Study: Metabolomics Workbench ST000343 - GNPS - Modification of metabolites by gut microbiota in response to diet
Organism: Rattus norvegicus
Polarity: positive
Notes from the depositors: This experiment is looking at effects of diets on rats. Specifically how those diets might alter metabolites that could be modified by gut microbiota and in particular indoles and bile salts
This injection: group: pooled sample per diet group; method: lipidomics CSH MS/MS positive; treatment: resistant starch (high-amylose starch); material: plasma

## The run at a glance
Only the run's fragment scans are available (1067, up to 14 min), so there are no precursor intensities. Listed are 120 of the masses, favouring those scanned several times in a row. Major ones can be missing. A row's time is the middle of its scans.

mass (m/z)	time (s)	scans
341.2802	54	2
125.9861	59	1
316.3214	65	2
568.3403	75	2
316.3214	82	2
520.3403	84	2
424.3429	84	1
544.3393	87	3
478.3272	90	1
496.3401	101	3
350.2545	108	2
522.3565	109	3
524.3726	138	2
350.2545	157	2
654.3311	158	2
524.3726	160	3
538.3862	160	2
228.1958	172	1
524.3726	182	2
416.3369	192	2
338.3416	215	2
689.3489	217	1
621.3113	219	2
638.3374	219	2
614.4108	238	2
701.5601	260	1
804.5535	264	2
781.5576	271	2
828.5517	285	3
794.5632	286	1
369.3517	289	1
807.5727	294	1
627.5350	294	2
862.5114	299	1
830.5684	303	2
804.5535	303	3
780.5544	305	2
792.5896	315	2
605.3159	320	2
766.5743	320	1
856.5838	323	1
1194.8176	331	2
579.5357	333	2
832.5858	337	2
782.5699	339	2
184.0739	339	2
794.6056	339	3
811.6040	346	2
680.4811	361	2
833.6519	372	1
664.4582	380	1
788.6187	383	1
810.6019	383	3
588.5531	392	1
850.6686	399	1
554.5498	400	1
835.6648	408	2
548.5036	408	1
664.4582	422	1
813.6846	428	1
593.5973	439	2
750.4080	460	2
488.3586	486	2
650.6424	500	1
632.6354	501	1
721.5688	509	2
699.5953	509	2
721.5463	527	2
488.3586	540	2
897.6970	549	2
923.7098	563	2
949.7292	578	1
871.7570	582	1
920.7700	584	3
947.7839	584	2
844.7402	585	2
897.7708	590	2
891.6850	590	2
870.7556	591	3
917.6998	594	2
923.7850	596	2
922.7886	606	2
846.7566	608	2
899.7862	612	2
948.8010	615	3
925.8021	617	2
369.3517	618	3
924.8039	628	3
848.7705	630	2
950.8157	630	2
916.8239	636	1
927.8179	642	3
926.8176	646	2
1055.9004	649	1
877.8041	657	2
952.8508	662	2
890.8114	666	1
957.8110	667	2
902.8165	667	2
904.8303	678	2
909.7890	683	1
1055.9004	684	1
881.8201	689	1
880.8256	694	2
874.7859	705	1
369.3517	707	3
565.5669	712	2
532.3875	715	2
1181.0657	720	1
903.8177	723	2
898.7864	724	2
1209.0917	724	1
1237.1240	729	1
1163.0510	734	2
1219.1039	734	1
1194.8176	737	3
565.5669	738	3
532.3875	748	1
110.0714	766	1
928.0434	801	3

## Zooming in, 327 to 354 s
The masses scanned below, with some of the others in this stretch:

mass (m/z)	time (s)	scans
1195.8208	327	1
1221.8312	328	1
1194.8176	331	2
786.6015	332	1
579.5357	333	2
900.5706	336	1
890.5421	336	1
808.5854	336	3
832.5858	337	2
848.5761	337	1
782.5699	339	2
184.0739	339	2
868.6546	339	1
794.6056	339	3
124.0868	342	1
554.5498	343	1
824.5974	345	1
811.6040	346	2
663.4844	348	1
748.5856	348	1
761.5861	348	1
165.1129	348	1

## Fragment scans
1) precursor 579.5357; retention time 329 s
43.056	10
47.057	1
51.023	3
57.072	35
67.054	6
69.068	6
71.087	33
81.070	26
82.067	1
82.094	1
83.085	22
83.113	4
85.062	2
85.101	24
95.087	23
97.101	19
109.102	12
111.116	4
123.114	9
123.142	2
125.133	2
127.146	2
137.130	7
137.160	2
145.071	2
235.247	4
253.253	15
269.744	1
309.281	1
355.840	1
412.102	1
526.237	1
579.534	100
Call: Best ion formula, uncertain: C37H71O4+. A better scan would help confirm this.

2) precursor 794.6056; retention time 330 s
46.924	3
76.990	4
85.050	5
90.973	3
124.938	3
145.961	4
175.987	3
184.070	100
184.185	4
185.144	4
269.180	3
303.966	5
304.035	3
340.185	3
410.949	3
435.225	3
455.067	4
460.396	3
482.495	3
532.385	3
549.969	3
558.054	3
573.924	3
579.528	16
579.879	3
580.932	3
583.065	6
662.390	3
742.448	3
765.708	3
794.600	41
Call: Best ion formula, uncertain: C46H85NO7P+.

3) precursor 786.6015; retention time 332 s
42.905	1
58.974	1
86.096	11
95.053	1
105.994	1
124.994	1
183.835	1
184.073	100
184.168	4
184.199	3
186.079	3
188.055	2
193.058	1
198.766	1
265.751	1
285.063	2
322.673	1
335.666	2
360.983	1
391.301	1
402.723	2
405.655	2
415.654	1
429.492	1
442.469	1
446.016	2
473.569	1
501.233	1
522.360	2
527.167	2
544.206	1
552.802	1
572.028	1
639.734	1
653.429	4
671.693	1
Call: [M+H]+ of PC 36:2, C44H84NO8P (rule-based lipid annotation). Only the total of carbons and double bonds is known.
Annotated peaks:
- 86.096 C5H12N+
- 184.073 C5H15NO4P+

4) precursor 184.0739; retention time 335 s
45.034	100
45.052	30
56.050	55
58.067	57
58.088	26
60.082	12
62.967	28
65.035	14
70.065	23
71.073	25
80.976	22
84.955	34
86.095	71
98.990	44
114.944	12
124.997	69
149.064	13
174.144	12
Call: Best ion formula, uncertain: C5H15NO4P+. May be an in-source fragment. Much of the strong signal is not assigned to this ion.

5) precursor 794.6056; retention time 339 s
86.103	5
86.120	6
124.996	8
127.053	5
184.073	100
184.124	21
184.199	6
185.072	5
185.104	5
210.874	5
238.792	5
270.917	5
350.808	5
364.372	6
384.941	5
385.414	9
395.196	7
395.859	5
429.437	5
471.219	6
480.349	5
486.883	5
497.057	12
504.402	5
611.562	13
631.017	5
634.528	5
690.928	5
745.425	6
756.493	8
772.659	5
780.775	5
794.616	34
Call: ether phosphatidylcholine; PC O-38:5; C46H84NO7P; [M+H]+.
Annotated peaks:
- 127.053 C10H7+
- 184.073 C5H15NO4P+
- 395.196 C21H32O5P+
- 504.402 C31H54NO4+
- 611.562 C41H73NO2+•

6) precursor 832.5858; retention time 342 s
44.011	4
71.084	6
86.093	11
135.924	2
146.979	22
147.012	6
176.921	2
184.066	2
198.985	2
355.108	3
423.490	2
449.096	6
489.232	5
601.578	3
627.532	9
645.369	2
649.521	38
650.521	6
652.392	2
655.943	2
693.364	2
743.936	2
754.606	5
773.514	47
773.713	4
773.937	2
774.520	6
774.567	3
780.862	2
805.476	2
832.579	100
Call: Best ion formula, uncertain: C46H84NNaO8P+. A better scan would help confirm this.

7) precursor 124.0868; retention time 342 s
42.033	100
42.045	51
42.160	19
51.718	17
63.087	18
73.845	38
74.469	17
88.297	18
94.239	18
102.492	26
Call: C6H10N3+; most likely C6H9N3 as [M+H]+. No structure assigned. Much of the strong signal is not assigned to this ion.

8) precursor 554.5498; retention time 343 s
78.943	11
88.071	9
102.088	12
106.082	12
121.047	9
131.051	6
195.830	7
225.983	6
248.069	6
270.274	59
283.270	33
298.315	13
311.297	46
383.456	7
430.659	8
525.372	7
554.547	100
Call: Ion formula C35H72NO3+; adduct and structure open. A better scan would help confirm this.

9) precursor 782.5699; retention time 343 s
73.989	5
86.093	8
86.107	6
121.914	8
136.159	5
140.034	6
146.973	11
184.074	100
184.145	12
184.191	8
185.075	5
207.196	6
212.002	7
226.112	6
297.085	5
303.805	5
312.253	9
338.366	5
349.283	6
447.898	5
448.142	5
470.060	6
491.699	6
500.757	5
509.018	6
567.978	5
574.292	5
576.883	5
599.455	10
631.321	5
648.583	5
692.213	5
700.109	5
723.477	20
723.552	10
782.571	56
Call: Probably PC 36:4, C44H80NO8P, as [M+H]+. (p = 0.75).
Annotated peaks:
- 140.034 C6H6NO3+
- 312.253 C18H34NO3+
- 723.552 C42H78NO6P+•
- 782.571 precursor

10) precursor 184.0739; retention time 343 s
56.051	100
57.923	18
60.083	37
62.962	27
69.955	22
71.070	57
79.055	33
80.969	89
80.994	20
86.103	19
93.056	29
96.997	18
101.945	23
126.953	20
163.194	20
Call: Best ion formula, uncertain: C5H15NO4P+. A better scan would help confirm this. Much of the strong signal is not assigned to this ion.

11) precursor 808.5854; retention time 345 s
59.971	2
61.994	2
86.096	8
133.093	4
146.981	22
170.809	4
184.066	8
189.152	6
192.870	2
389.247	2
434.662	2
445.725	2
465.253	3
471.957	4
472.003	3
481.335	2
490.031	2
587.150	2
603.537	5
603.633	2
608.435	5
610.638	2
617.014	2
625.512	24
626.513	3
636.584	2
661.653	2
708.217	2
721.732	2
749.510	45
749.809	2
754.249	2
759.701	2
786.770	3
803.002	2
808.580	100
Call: This mass peaks at the same time as that of scan 3, and the two masses fit one molecule, C44H84NO8P, as [M+H]+ there and [M+Na]+ here. From this scan alone: Best ion formula, uncertain: C46H83NO8P+. A better scan would help confirm this.

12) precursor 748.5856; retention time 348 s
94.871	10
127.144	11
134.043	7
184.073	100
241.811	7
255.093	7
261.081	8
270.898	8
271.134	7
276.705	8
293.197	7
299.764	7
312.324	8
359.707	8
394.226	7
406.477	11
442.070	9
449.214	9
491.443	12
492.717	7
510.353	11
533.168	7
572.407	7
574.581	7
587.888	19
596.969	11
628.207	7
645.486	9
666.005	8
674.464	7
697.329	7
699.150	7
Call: Level 3: PC 33:0 | C41H82NO8P | [M+H]+. Sum composition; the individual chains are not resolved.
Annotated peaks:
- 184.073 C5H15NO4P+
- 312.324 C20H42NO+
- 491.443 C32H59O3+
- 510.353 C25H53NO7P+

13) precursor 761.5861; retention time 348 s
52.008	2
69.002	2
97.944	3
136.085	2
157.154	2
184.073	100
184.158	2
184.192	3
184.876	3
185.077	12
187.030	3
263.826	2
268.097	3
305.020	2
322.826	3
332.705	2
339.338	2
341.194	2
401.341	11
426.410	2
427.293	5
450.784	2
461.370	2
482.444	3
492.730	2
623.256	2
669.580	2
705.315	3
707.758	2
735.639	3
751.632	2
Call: Tentatively the lipid PC 34:1 (C42H82NO8P, [M+H]+). The selected precursor is its M+1 isotope peak. (p = 0.55)

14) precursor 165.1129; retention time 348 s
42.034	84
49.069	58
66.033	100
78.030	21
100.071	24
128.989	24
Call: Low-mass fragments fit 66.033 C4H4N+, 42.034 C2H4N+.

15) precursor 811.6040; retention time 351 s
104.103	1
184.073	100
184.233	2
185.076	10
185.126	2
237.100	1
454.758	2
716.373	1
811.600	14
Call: [M+H]+ of PC 38:4, C46H84NO8P. The selected precursor is its M+1 isotope peak. (p = 0.90)

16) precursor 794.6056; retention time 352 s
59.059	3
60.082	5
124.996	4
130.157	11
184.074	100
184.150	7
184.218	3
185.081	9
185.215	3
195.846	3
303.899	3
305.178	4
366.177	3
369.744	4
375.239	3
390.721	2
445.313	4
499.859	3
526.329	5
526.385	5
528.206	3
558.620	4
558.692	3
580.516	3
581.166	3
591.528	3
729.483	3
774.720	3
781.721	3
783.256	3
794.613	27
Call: ether phosphatidylcholine; PC O-38:5; C46H84NO7P; [M+H]+.
Annotated peaks:
- 185.081 C9H13O4+
- 526.329 C28H49NO6P+
- 526.385 C26H57NO7P+
- 794.613 precursor

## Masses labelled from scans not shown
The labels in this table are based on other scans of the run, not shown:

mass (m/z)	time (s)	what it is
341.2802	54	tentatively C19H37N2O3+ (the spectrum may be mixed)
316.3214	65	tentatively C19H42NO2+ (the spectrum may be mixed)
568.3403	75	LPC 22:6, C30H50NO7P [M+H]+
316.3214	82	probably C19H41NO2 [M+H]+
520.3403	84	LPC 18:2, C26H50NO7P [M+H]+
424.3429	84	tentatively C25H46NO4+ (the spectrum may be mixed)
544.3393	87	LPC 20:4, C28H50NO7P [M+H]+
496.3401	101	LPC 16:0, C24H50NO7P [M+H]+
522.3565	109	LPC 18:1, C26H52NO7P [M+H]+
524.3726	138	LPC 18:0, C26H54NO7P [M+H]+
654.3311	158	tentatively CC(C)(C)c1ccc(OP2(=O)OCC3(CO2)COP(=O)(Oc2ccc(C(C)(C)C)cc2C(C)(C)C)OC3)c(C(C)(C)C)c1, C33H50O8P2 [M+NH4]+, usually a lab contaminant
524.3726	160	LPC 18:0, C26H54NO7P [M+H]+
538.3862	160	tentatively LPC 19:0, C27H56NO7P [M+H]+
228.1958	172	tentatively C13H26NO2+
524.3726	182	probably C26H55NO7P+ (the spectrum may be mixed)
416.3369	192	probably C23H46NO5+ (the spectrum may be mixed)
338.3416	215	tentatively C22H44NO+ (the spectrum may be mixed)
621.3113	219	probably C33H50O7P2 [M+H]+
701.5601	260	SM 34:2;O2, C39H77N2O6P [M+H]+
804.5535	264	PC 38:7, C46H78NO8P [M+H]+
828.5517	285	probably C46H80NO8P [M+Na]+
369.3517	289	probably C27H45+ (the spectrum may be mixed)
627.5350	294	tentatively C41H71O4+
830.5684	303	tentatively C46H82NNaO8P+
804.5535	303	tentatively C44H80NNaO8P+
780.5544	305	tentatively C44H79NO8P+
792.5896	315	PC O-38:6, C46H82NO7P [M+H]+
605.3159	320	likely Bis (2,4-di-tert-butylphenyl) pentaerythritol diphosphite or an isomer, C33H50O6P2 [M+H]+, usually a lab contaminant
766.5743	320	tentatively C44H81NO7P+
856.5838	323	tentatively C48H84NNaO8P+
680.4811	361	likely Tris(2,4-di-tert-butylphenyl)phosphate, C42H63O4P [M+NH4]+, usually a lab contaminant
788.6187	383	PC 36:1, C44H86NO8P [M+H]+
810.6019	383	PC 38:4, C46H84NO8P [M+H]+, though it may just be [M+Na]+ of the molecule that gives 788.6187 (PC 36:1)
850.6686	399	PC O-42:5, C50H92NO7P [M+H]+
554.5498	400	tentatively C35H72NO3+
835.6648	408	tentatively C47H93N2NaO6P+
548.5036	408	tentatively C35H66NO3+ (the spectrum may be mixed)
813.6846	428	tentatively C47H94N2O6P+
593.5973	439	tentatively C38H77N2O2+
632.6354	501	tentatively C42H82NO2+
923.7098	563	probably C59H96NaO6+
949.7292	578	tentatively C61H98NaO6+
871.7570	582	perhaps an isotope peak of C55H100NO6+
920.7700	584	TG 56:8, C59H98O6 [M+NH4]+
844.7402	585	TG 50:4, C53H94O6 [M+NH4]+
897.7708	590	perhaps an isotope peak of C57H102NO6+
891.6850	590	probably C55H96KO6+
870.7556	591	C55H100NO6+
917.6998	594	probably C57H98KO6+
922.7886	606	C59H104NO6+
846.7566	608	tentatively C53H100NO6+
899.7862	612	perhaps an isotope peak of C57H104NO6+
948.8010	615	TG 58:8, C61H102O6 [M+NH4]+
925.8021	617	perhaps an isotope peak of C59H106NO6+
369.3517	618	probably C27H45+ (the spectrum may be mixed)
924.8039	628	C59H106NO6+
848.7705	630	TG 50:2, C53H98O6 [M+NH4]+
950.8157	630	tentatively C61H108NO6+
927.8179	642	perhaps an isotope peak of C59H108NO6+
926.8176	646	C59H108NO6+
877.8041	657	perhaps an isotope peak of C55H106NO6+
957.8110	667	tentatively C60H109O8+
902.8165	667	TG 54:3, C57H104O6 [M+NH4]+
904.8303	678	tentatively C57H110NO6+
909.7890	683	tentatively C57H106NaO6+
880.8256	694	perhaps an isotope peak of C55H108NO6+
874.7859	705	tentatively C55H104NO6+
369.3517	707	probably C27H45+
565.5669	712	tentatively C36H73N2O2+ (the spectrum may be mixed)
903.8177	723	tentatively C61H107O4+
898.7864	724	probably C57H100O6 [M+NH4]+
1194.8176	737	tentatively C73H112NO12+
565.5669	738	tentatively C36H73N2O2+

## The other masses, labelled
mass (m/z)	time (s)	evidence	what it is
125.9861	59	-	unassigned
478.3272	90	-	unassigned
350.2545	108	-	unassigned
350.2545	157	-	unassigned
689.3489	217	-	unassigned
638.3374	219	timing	probably [M+NH4]+ of the molecule that gives 621.3113 (C33H50O7P2)
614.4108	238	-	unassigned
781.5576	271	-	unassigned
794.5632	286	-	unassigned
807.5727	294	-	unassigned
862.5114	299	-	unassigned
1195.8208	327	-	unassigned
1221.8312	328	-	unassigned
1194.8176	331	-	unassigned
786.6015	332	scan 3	PC 36:2, C44H84NO8P [M+H]+
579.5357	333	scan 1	tentatively C37H71O4+
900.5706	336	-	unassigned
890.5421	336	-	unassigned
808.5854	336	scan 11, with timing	tentatively C46H83NO8P+, though it may just be [M+Na]+ of the molecule that gives 786.6015 (PC 36:2)
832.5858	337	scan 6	tentatively C46H84NNaO8P+
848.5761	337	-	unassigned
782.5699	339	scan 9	likely PC 36:4, C44H80NO8P [M+H]+
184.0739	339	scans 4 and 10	tentatively C5H15NO4P+ (the spectrum may be mixed)
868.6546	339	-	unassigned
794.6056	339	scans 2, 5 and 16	PC O-38:5, C46H84NO7P [M+H]+
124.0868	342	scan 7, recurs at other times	probably C6H9N3 [M+H]+ (the spectrum may be mixed) (perhaps background, or a peak's tail)
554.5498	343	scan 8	probably C35H72NO3+
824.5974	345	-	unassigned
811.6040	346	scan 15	perhaps an isotope peak of C46H85NO8P+
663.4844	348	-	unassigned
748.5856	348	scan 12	PC 33:0, C41H82NO8P [M+H]+
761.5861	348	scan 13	perhaps an isotope peak of C42H83NO8P+
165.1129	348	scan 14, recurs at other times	unassigned (perhaps background, or a peak's tail)
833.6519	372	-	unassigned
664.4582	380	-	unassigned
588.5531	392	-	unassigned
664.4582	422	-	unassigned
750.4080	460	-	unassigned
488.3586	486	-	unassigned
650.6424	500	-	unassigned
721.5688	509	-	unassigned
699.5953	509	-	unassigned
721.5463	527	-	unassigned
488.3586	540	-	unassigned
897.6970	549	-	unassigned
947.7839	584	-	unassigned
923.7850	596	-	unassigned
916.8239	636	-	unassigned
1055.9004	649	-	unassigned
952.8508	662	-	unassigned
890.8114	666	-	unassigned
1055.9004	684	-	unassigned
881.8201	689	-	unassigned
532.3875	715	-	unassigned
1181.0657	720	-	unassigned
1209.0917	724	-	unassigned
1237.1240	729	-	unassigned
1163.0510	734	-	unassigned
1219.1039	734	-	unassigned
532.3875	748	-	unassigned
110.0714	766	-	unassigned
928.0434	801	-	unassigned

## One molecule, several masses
- At 219 s, 2 masses probably come from one molecule, C33H50O7P2: 621.3113 [M+H]+ and 638.3374 [M+NH4]+.